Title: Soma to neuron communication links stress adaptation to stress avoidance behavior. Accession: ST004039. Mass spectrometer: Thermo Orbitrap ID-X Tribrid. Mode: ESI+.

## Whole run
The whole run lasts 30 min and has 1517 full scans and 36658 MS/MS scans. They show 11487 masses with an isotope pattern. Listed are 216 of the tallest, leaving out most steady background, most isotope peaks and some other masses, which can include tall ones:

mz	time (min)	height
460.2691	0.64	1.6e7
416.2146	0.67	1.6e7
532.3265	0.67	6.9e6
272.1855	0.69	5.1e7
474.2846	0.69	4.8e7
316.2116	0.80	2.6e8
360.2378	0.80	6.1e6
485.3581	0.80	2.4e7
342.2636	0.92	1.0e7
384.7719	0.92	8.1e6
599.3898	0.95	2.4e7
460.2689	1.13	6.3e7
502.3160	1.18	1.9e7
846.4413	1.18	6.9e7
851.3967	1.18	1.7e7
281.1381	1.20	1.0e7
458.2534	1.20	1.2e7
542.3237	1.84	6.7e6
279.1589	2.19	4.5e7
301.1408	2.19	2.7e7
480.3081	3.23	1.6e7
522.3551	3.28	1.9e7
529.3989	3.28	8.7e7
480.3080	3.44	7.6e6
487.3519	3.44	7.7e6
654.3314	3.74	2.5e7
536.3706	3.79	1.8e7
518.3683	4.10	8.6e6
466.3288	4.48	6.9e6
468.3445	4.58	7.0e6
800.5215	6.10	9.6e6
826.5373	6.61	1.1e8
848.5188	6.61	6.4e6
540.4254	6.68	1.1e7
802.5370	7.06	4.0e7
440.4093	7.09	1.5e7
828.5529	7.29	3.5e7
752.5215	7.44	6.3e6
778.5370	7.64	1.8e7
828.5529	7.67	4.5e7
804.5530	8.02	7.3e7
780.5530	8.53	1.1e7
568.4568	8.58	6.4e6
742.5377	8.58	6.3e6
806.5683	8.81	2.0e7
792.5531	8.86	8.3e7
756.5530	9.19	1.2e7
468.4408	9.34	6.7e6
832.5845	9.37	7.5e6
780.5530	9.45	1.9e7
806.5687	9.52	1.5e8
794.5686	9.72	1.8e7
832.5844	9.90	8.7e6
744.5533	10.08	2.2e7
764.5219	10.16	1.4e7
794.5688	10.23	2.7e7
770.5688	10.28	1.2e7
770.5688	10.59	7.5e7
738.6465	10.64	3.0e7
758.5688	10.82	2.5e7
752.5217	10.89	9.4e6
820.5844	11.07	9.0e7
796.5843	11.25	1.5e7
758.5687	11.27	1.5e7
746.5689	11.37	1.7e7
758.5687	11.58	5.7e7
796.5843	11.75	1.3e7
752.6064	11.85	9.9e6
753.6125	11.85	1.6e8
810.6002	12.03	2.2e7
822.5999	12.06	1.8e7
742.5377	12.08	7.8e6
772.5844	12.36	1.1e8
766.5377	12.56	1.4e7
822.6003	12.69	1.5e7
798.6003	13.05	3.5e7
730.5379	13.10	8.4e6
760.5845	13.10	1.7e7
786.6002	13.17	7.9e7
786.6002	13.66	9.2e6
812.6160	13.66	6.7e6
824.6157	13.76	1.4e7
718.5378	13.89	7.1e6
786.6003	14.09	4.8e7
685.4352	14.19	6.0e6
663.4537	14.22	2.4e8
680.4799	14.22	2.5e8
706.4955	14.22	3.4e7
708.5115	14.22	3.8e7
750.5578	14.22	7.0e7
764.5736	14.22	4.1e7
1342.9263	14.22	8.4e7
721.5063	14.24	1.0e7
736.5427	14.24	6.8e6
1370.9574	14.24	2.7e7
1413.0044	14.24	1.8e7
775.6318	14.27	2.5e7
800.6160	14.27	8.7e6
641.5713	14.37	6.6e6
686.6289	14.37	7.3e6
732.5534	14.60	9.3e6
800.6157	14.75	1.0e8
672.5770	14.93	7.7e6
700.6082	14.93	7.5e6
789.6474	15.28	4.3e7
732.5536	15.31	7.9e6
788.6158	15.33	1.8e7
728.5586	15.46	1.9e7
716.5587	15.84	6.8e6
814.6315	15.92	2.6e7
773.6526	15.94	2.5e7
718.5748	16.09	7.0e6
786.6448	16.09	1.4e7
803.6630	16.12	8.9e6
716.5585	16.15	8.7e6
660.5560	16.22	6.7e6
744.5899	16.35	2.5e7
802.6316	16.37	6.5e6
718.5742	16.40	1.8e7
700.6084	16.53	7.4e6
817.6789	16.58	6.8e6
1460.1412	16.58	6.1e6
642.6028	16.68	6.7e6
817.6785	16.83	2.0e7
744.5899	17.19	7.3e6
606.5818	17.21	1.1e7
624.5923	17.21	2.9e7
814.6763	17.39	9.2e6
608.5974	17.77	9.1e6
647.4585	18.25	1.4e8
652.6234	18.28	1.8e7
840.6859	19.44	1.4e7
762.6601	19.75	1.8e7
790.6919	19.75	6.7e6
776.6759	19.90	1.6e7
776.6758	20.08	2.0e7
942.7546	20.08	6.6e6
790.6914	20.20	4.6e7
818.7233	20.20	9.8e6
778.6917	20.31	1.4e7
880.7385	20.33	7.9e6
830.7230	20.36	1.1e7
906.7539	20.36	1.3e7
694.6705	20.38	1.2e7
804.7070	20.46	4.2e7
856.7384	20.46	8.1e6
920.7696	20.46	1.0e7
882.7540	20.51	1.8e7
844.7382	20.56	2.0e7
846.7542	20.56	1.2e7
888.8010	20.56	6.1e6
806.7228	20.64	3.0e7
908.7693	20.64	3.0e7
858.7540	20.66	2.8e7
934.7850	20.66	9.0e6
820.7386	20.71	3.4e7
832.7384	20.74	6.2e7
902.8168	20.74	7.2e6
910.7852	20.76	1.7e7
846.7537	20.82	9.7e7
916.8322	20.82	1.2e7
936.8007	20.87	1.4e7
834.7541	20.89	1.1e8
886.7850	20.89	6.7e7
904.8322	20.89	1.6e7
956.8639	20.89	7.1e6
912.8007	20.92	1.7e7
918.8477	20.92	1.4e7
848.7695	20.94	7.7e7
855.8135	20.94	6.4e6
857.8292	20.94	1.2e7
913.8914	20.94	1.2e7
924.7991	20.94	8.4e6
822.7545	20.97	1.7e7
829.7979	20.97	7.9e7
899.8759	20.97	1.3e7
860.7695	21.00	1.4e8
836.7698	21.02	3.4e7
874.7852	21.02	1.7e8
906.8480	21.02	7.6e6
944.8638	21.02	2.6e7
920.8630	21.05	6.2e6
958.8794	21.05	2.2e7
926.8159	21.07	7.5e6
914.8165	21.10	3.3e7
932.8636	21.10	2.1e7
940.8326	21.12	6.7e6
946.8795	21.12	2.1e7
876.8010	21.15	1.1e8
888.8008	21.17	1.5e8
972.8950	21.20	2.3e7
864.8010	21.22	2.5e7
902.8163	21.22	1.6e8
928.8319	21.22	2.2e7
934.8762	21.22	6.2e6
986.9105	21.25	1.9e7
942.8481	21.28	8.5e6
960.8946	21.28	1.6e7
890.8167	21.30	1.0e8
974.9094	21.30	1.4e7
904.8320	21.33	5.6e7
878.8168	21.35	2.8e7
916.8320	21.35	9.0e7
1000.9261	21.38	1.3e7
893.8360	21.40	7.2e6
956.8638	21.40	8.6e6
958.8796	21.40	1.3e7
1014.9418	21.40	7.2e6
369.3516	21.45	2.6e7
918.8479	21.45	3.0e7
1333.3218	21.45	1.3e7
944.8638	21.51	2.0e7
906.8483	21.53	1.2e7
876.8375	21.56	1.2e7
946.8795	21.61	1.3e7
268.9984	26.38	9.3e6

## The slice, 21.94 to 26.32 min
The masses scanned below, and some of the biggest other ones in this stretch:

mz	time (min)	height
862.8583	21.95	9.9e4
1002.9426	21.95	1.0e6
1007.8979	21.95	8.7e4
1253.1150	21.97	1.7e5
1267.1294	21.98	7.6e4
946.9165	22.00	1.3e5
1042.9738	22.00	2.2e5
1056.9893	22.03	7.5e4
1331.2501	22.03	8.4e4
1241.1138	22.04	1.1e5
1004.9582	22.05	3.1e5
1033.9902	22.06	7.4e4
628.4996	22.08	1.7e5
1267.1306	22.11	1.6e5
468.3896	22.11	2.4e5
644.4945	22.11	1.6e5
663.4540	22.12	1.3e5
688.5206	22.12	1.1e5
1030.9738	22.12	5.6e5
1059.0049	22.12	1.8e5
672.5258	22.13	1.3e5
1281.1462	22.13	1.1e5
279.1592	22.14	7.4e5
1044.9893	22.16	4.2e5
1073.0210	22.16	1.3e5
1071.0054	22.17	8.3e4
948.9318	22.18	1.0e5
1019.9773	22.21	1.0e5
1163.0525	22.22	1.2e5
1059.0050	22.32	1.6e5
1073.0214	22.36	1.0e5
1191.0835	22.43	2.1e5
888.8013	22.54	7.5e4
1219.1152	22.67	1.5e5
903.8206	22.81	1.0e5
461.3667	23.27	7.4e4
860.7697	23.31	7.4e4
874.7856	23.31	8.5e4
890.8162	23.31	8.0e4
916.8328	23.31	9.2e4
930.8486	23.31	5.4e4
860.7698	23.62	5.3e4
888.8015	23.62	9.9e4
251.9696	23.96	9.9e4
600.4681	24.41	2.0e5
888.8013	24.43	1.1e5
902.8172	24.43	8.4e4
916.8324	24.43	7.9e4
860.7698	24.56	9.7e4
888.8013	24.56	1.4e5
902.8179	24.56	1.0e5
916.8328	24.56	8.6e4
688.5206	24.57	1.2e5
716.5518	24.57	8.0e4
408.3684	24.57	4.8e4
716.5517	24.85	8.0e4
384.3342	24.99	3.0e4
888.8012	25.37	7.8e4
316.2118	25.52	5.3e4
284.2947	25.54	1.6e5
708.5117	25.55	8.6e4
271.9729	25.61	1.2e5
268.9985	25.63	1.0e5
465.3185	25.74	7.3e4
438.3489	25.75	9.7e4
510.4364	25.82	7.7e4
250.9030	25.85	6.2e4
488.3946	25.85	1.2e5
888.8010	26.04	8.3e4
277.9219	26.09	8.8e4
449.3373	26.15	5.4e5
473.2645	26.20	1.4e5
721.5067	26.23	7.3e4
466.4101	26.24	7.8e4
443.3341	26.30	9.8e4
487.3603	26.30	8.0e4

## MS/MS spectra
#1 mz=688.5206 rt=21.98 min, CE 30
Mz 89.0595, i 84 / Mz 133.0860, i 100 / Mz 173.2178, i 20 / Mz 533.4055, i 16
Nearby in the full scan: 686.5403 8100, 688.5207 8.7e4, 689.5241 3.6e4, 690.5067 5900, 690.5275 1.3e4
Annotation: Ion C34H74NO12+, likely [M+NH4]+ of C34H70O12; structure open.
Assigned peaks: m/z 89.0595 C4H9O2+; m/z 133.0860 C6H13O3+
Candidates for C34H70O12 [M+NH4]+, with the chance of each: CCCCCCCCCCCCOCCOCCOCCOCCOCCOCCOCCOCCOCCOCCOCCO, p=0.18; CCCCCCCOCCOCCOCCOCCOCCOCCOCCOCCOCCOCCOCCOCCCCC, p=0.04; CCCCCCOCCOCCOCCOCCOCCOCCOCCOCCOCCOCCOCCOCCCCCC, p=0.04; something else, p=0.74

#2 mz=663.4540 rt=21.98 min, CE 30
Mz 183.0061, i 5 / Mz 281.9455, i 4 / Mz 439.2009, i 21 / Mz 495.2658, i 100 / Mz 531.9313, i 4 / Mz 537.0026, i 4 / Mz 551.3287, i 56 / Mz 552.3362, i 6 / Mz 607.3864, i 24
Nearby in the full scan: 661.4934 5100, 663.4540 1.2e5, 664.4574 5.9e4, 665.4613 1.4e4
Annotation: Likely Tris(2,4-di-tert-butylphenyl)phosphate, CC(C)(C)c1ccc(OP(=O)(Oc2ccc(C(C)(C)C)cc2C(C)(C)C)Oc2ccc(C(C)(C)C)cc2C(C)(C)C)c(C(C)(C)C)c1 (C42H63O4P, [M+H]+). Likely class: Organic phosphoric acids and derivatives.
Assigned peaks: m/z 495.2658 C30H40O4P+; m/z 551.3287 C34H48O4P+
Candidates for C42H63O4P [M+H]+, with the chance of each: Tris(2,4-di-tert-butylphenyl)phosphate, CC(C)(C)c1ccc(OP(=O)(Oc2ccc(C(C)(C)C)cc2C(C)(C)C)Oc2ccc(C(C)(C)C)cc2C(C)(C)C)c(C(C)(C)C)c1, p=0.79; tris(3,5-ditert-butylphenyl) phosphate, CC(C)(C)c1cc(OP(=O)(Oc2cc(C(C)(C)C)cc(C(C)(C)C)c2)Oc2cc(C(C)(C)C)cc(C(C)(C)C)c2)cc(C(C)(C)C)c1, p=0.04; something else, p=0.17

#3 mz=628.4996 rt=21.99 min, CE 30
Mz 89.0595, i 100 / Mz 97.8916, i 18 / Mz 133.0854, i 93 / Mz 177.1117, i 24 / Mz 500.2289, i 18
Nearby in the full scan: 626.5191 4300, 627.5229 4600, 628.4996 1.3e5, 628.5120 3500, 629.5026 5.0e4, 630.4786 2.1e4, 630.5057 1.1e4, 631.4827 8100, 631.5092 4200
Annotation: Ion C32H70NO10+, likely [M+NH4]+ of C32H66O10; structure open.
Assigned peaks: m/z 89.0595 C4H9O2+; m/z 133.0854 C6H13O3+; m/z 177.1117 C8H17O4+
Candidates for C32H66O10 [M+NH4]+, with the chance of each: CCCCCCCCCCCCCCOCCOCCOCCOCCOCCOCCOCCOCCOCCO, p=0.28; CCCCCCCCOCCOCCOCCOCCOCCOCCOCCOCCOCCOCCCCCC, p=0.06; CCCCCCCOCCOCCOCCOCCOCCOCCOCCOCCOCCOCCCCCCC, p=0.04; something else, p=0.62

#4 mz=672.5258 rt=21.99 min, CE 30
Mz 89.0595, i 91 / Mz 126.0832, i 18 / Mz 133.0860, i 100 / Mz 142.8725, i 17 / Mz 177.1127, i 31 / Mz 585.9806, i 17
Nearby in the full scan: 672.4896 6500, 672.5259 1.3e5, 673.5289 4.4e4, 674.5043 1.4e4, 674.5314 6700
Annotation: Ion C34H74NO11+, likely [M+NH4]+ of C34H70O11; structure open. Likely class: Organooxygen compounds.
Assigned peaks: m/z 89.0595 C4H9O2+; m/z 133.0860 C6H13O3+; m/z 177.1127 C8H17O4+
Candidates for C34H70O11 [M+NH4]+, with the chance of each: CCCCCCCCCCCCCCOCCOCCOCCOCCOCCOCCOCCOCCOCCOCCO, p=0.28; CCCCCCCCCCCCC(C)OCCOCCOCCOCCOCCOCCOCCOCCOCCOCCO (in silico), p=0.05; something else, p=0.67

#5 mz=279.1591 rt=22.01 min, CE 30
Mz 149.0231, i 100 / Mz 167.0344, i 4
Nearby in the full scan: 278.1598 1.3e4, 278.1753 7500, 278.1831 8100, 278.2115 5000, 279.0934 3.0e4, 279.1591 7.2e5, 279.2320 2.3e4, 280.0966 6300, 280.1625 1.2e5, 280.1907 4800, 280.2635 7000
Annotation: Ion C16H23O4+, likely [M+H]+ of C16H22O4; structure open. Likely class: Benzene and substituted derivatives. This scan alone may not settle the call.
Assigned peaks: m/z 149.0231 C8H5O3+; m/z 167.0344 C8H7O4+
Candidates for C16H22O4 [M+H]+, with the chance of each: Dibutyl phthalate, CCCCOC(=O)c1ccccc1C(=O)OCCCC, p=0.23; Diisobutyl phthalate, CC(C)COC(=O)c1ccccc1C(=O)OCC(C)C, p=0.16; Octyl hydrogen phthalate, CCCCCCCCOC(=O)c1ccccc1C(=O)O, p=0.03; something else, p=0.58

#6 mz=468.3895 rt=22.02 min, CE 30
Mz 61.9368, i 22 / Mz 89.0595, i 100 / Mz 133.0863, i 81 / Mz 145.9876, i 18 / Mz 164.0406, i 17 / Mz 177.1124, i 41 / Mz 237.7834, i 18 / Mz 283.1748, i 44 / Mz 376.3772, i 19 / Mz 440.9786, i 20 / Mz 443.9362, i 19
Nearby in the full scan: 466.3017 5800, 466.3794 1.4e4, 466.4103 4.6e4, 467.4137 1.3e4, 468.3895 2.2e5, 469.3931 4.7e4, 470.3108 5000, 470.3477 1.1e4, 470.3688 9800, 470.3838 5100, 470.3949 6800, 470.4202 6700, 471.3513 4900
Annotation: Ion C24H54NO7+, likely [M+NH4]+ of C24H50O7; structure open.
Assigned peaks: m/z 283.1748 C12H27O7+
Candidates for C24H50O7 [M+NH4]+, with the chance of each: Hexaethylene glycol monododecyl ether, CCCCCCCCCCCCOCCOCCOCCOCCOCCOCCO, p=0.14; CCCCCCCCCCC(C)OCCOCCOCCOCCOCCOCCO (in silico), p=0.10; CC(C)CC(C)CC(CC(C)C)OCCOCCOCCOCCOCCOCCO, p=0.05; something else, p=0.71

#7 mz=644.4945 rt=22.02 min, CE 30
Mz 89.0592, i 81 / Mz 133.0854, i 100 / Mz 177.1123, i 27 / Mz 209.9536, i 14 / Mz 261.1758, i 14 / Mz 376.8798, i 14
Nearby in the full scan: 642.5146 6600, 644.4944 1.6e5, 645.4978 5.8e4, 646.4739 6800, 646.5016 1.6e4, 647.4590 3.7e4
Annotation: Ion C32H70NO11+, likely [M+NH4]+ of C32H66O11; structure open. Likely class: Organooxygen compounds.
Assigned peaks: m/z 89.0592 C4H9O2+; m/z 133.0854 C6H13O3+; m/z 177.1123 C8H17O4+
Candidates for C32H66O11 [M+NH4]+, with the chance of each: CCCCCCCCCCCCOCCOCCOCCOCCOCCOCCOCCOCCOCCOCCO, p=0.37; CC(C)CC(C)CC(CC(C)C)OCCOCCOCCOCCOCCOCCOCCOCCOCCOCCO, p=0.06; CCCCCCCCCCC(C)OCCOCCOCCOCCOCCOCCOCCOCCOCCOCCO (in silico), p=0.04; something else, p=0.53

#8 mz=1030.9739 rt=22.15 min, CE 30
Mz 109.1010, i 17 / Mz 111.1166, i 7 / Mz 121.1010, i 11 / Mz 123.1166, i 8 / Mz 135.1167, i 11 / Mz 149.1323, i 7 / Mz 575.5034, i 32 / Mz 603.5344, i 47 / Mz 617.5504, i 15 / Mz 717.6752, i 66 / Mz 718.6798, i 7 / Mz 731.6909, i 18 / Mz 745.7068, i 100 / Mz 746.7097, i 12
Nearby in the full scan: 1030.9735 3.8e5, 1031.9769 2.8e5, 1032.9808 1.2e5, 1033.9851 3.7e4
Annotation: Ion C66H128NO6+, likely [M+NH4]+ of C66H124O6; structure open. Likely class: Glycerolipids.
Assigned peaks: m/z 109.1010 C8H13+; m/z 111.1166 C8H15+; m/z 121.1010 C9H13+; m/z 123.1166 C9H15+; m/z 135.1167 C10H15+; m/z 149.1323 C11H17+; m/z 575.5034 C37H67O4+; m/z 603.5344 C39H71O4+; m/z 617.5504 C40H73O4+; m/z 717.6752 C47H89O4+; m/z 731.6909 C48H91O4+; m/z 745.7068 C49H93O4+

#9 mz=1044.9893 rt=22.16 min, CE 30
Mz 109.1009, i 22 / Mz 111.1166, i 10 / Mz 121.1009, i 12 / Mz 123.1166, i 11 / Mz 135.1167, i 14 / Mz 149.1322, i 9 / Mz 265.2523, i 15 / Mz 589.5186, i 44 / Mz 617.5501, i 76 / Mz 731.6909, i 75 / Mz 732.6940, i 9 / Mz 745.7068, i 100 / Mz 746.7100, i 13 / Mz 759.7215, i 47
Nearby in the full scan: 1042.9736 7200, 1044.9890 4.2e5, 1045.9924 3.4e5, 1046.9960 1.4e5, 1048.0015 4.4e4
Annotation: Ion C67H130NO6+, likely [M+NH4]+ of C67H126O6; structure open. Likely class: Glycerolipids.
Assigned peaks: m/z 109.1009 C8H13+; m/z 111.1166 C8H15+; m/z 121.1009 C9H13+; m/z 123.1166 C9H15+; m/z 135.1167 C10H15+; m/z 149.1322 C11H17+; m/z 265.2523 C18H33O+; m/z 589.5186 C38H69O4+; m/z 617.5501 C40H73O4+; m/z 731.6909 C48H91O4+; m/z 745.7068 C49H93O4+; m/z 759.7215 C50H95O4+

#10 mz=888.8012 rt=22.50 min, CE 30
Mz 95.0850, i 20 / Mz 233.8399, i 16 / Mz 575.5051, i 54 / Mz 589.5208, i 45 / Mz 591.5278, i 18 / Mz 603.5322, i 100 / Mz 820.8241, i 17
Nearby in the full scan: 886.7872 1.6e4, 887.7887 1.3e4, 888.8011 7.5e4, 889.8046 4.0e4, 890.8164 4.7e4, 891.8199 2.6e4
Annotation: Lipid: TG 53:3 (C56H102O6, [M+NH4]+). Sum composition; the individual chains are not resolved.
Assigned peaks: m/z 95.0850 C7H11+; m/z 603.5322 C39H71O4+

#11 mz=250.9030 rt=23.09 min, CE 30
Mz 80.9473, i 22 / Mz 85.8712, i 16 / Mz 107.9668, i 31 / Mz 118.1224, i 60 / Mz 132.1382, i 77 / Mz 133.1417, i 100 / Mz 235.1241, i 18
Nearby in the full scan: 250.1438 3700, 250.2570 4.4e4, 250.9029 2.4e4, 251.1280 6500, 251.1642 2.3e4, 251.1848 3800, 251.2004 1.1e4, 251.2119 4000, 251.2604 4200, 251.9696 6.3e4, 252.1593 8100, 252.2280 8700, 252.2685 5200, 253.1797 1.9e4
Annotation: Unassigned. The spectrum may be mixed.

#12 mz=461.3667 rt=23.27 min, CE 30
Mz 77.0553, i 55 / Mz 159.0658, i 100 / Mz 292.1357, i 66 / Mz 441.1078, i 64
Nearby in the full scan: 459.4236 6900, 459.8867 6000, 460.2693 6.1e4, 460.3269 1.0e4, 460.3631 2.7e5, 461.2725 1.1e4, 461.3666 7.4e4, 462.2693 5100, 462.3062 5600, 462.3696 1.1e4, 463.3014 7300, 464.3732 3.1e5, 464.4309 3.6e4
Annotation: Ion formula C25H50NO6+; adduct and structure open. The selected precursor is its M+1 isotope peak.

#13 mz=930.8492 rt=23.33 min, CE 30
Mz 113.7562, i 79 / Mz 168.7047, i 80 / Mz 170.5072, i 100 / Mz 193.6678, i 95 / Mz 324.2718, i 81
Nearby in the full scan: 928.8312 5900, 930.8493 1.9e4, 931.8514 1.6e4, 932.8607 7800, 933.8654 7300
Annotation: Ion formula probably C59H112NO6+. This scan alone may not settle the call. Some main peaks are unassigned, so the spectrum may be mixed.

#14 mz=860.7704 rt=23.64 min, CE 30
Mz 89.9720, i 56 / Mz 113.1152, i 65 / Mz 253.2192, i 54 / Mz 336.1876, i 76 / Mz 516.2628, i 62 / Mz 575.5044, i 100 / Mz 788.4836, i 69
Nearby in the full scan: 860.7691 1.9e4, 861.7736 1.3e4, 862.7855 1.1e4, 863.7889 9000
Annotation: Lipid: TG 51:3 (C54H98O6, [M+NH4]+). Only the total of carbons and double bonds is known.

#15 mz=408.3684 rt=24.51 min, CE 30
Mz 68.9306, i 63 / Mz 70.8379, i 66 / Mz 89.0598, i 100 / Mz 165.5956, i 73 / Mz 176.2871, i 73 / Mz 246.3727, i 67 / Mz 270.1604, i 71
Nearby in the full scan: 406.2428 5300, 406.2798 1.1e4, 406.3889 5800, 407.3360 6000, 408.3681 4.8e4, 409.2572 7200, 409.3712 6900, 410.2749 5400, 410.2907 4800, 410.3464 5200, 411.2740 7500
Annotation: Ion formula probably C22H50NO5+. This scan alone may not settle the call. Some main peaks are unassigned, so the spectrum may be mixed.

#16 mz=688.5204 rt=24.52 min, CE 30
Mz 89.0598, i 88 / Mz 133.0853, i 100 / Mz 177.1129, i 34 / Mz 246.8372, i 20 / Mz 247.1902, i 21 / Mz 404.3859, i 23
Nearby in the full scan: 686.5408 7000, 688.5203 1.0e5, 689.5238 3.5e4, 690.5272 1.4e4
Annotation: Tentatively CCCCCCCCCCCCOCCOCCOCCOCCOCCOCCOCCOCCOCCOCCOCCO or a related isomer (C34H70O12, [M+NH4]+).
Assigned peaks: m/z 89.0598 C4H9O2+; m/z 133.0853 C6H13O3+; m/z 247.1902 C13H27O4+

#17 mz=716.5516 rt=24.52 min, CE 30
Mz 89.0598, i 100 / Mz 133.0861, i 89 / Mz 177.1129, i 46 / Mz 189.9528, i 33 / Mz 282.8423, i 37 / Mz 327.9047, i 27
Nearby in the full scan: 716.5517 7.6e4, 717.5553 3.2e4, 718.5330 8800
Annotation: Ion C36H78NO12+, likely [M+NH4]+ of C36H74O12; structure open. Likely class: Organooxygen compounds. This scan alone may not settle the call.
Assigned peaks: m/z 89.0598 C4H9O2+; m/z 133.0861 C6H13O3+
Candidates for C36H74O12 [M+NH4]+, with the chance of each: CCCCCCCCCCCCCCOCCOCCOCCOCCOCCOCCOCCOCCOCCOCCOCCO, p=0.36; something else, p=0.64

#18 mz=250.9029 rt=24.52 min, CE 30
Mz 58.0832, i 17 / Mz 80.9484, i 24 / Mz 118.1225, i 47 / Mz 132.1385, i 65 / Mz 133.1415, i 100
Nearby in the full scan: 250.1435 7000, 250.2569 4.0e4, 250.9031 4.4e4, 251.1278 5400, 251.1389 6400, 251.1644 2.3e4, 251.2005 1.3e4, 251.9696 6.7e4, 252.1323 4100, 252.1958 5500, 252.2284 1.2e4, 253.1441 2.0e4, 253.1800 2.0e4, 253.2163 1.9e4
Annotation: No annotation. The spectrum may be mixed.

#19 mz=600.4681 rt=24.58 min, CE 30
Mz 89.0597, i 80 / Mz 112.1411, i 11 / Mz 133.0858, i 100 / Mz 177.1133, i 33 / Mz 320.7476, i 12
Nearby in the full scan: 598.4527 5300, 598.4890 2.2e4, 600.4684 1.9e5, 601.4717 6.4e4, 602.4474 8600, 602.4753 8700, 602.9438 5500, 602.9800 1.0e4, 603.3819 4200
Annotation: [M+NH4]+ of C30H62O10; probably Polidocanol, CCCCCCCCCCCCOCCOCCOCCOCCOCCOCCOCCOCCOCCO or a near isomer. Likely class: Organooxygen compounds.
Assigned peaks: m/z 89.0597 C4H9O2+; m/z 133.0858 C6H13O3+

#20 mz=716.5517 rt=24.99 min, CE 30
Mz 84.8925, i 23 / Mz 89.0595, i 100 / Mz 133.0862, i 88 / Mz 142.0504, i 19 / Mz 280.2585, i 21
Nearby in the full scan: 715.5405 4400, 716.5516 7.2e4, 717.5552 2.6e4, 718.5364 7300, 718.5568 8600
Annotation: Ion C36H78NO12+, likely [M+NH4]+ of C36H74O12; structure open.
Assigned peaks: m/z 89.0595 C4H9O2+; m/z 133.0862 C6H13O3+

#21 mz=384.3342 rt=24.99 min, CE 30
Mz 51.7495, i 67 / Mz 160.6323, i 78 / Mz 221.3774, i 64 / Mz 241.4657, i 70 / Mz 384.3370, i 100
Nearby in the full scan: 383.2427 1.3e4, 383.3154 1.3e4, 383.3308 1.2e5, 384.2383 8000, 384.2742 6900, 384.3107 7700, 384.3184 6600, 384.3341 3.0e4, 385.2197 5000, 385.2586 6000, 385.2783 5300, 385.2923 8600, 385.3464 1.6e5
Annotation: Ion formula probably C27H43O+. The selected precursor is its M+1 isotope peak.

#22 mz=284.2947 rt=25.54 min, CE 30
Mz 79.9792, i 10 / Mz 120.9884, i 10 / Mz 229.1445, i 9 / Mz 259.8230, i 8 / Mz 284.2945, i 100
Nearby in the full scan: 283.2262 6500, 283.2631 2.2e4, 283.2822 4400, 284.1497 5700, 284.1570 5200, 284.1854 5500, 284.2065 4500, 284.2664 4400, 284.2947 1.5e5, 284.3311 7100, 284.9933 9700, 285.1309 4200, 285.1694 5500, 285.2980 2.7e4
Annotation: Ion formula probably C18H38NO+.

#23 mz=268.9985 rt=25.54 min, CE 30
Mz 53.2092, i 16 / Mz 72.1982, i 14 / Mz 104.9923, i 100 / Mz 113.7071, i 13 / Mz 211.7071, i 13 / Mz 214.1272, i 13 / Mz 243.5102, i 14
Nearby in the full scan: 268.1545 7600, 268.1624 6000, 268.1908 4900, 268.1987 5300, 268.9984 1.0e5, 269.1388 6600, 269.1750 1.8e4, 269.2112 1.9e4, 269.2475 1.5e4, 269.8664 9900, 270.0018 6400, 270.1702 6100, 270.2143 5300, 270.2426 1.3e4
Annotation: Likely salt cluster ion: C6H9O6Na4+. This scan alone may not settle the call.

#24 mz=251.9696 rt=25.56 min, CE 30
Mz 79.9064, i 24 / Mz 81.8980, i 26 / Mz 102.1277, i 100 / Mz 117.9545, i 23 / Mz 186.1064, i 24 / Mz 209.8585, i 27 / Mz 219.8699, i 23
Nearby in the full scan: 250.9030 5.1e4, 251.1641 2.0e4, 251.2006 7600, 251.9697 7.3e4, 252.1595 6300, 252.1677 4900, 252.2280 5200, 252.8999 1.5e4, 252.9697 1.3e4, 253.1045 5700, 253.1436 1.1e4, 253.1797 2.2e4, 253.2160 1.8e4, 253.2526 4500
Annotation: Likely inorganic or metal-containing ion.

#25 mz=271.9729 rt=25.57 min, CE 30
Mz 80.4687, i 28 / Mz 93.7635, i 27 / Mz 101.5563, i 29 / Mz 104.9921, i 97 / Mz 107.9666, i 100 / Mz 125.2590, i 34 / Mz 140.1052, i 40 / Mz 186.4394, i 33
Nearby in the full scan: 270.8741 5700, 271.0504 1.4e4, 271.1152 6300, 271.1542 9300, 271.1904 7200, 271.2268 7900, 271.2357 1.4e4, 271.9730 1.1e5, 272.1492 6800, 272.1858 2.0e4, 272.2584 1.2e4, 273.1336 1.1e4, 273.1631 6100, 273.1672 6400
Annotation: Likely salt cluster ion: C4H6NO7Na4+.

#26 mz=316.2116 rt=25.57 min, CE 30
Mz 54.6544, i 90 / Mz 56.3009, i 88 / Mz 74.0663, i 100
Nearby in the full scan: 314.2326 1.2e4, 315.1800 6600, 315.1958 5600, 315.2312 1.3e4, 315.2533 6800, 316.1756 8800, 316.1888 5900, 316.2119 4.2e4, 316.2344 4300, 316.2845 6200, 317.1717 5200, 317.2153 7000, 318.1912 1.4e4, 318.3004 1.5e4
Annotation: Ion formula probably C16H30NO5+. This scan alone may not settle the call. Some main peaks are unassigned, so the spectrum may be mixed.

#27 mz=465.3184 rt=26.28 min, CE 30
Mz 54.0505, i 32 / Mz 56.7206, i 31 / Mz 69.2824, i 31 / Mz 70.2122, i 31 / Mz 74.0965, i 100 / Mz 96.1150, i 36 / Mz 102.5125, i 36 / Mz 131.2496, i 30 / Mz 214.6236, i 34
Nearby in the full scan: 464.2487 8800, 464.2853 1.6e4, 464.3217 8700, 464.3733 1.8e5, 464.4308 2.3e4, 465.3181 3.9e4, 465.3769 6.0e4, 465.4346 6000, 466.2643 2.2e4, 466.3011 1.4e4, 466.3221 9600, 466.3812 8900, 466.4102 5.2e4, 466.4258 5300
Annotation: Ion formula probably C25H46NaO6+. Another ion of the same compound would help confirm this. Some main peaks are unassigned, so the spectrum may be mixed. The spectrum may be mixed.

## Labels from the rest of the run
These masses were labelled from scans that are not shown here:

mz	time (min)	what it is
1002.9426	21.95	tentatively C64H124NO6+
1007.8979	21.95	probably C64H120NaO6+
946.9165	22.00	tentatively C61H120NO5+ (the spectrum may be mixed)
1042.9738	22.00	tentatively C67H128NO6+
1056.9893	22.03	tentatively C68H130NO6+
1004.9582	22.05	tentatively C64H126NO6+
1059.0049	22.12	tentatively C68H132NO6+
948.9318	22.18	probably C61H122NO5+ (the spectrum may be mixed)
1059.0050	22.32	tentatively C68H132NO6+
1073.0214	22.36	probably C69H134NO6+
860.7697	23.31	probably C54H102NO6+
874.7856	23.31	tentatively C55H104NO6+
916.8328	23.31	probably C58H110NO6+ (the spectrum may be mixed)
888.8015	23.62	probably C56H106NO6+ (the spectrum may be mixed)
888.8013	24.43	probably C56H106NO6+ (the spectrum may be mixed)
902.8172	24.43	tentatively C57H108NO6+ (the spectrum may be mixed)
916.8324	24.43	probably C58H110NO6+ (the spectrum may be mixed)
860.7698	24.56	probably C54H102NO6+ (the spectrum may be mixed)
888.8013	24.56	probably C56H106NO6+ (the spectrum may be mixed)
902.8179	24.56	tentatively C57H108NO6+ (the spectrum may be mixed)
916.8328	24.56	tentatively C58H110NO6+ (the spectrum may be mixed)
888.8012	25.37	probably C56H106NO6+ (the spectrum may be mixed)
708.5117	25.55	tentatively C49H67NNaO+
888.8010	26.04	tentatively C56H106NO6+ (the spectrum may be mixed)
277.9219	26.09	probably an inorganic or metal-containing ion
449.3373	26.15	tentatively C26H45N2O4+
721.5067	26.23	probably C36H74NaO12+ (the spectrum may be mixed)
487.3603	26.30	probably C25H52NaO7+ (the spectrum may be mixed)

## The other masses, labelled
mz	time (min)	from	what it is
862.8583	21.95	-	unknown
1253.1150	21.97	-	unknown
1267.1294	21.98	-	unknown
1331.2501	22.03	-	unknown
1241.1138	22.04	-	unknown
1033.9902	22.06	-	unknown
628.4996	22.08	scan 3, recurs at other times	probably C32H66O10 [M+NH4]+ (perhaps background, or a peak's tail)
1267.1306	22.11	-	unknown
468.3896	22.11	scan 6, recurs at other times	probably C24H50O7 [M+NH4]+ (perhaps background, or a peak's tail)
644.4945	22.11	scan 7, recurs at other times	probably C32H66O11 [M+NH4]+ (perhaps background, or a peak's tail)
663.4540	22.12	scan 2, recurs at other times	likely Tris(2,4-di-tert-butylphenyl)phosphate, C42H63O4P [M+H]+, usually a lab contaminant (perhaps background, or a peak's tail)
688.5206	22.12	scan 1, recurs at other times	probably C34H70O12 [M+NH4]+ (perhaps background, or a peak's tail)
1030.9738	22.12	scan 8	probably C66H124O6 [M+NH4]+
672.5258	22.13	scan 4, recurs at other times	probably C34H70O11 [M+NH4]+ (perhaps background, or a peak's tail)
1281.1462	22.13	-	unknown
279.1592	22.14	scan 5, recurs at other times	probably C16H22O4 [M+H]+ (perhaps background, or a peak's tail)
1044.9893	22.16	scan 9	probably C67H126O6 [M+NH4]+
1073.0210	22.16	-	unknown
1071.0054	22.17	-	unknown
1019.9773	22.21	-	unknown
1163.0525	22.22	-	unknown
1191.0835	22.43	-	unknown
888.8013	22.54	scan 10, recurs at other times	TG 53:3, C56H102O6 [M+NH4]+ (perhaps background, or a peak's tail)
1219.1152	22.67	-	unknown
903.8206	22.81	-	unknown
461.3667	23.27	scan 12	perhaps an isotope peak of C25H50NO6+
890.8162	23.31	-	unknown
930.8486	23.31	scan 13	tentatively C59H112NO6+ (the spectrum may be mixed)
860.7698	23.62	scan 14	TG 51:3, C54H98O6 [M+NH4]+
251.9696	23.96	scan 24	probably an inorganic or metal-containing ion
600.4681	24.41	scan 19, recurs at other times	likely Polidocanol or an isomer, C30H62O10 [M+NH4]+, usually a lab contaminant (perhaps background, or a peak's tail)
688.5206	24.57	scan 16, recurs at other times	tentatively CCCCCCCCCCCCOCCOCCOCCOCCOCCOCCOCCOCCOCCOCCOCCO or an isomer, C34H70O12 [M+NH4]+, usually a lab contaminant (perhaps background, or a peak's tail)
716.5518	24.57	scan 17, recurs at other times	probably C36H74O12 [M+NH4]+ (perhaps background, or a peak's tail)
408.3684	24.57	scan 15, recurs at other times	tentatively C22H50NO5+ (the spectrum may be mixed) (perhaps background, or a peak's tail)
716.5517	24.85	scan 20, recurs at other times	probably C36H74O12 [M+NH4]+ (perhaps background, or a peak's tail)
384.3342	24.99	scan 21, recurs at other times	perhaps an isotope peak of C27H43O+ (perhaps background, or a peak's tail)
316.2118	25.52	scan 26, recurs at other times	tentatively C16H30NO5+ (the spectrum may be mixed) (perhaps background, or a peak's tail)
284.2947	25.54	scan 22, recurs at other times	tentatively C18H38NO+ (perhaps background, or a peak's tail)
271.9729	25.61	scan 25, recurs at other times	probably a salt cluster ion (perhaps background, or a peak's tail)
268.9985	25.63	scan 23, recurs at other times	probably a salt cluster ion (perhaps background, or a peak's tail)
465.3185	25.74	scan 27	tentatively C25H46NaO6+ (the spectrum may be mixed)
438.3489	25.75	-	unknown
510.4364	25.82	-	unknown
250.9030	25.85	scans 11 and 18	unknown
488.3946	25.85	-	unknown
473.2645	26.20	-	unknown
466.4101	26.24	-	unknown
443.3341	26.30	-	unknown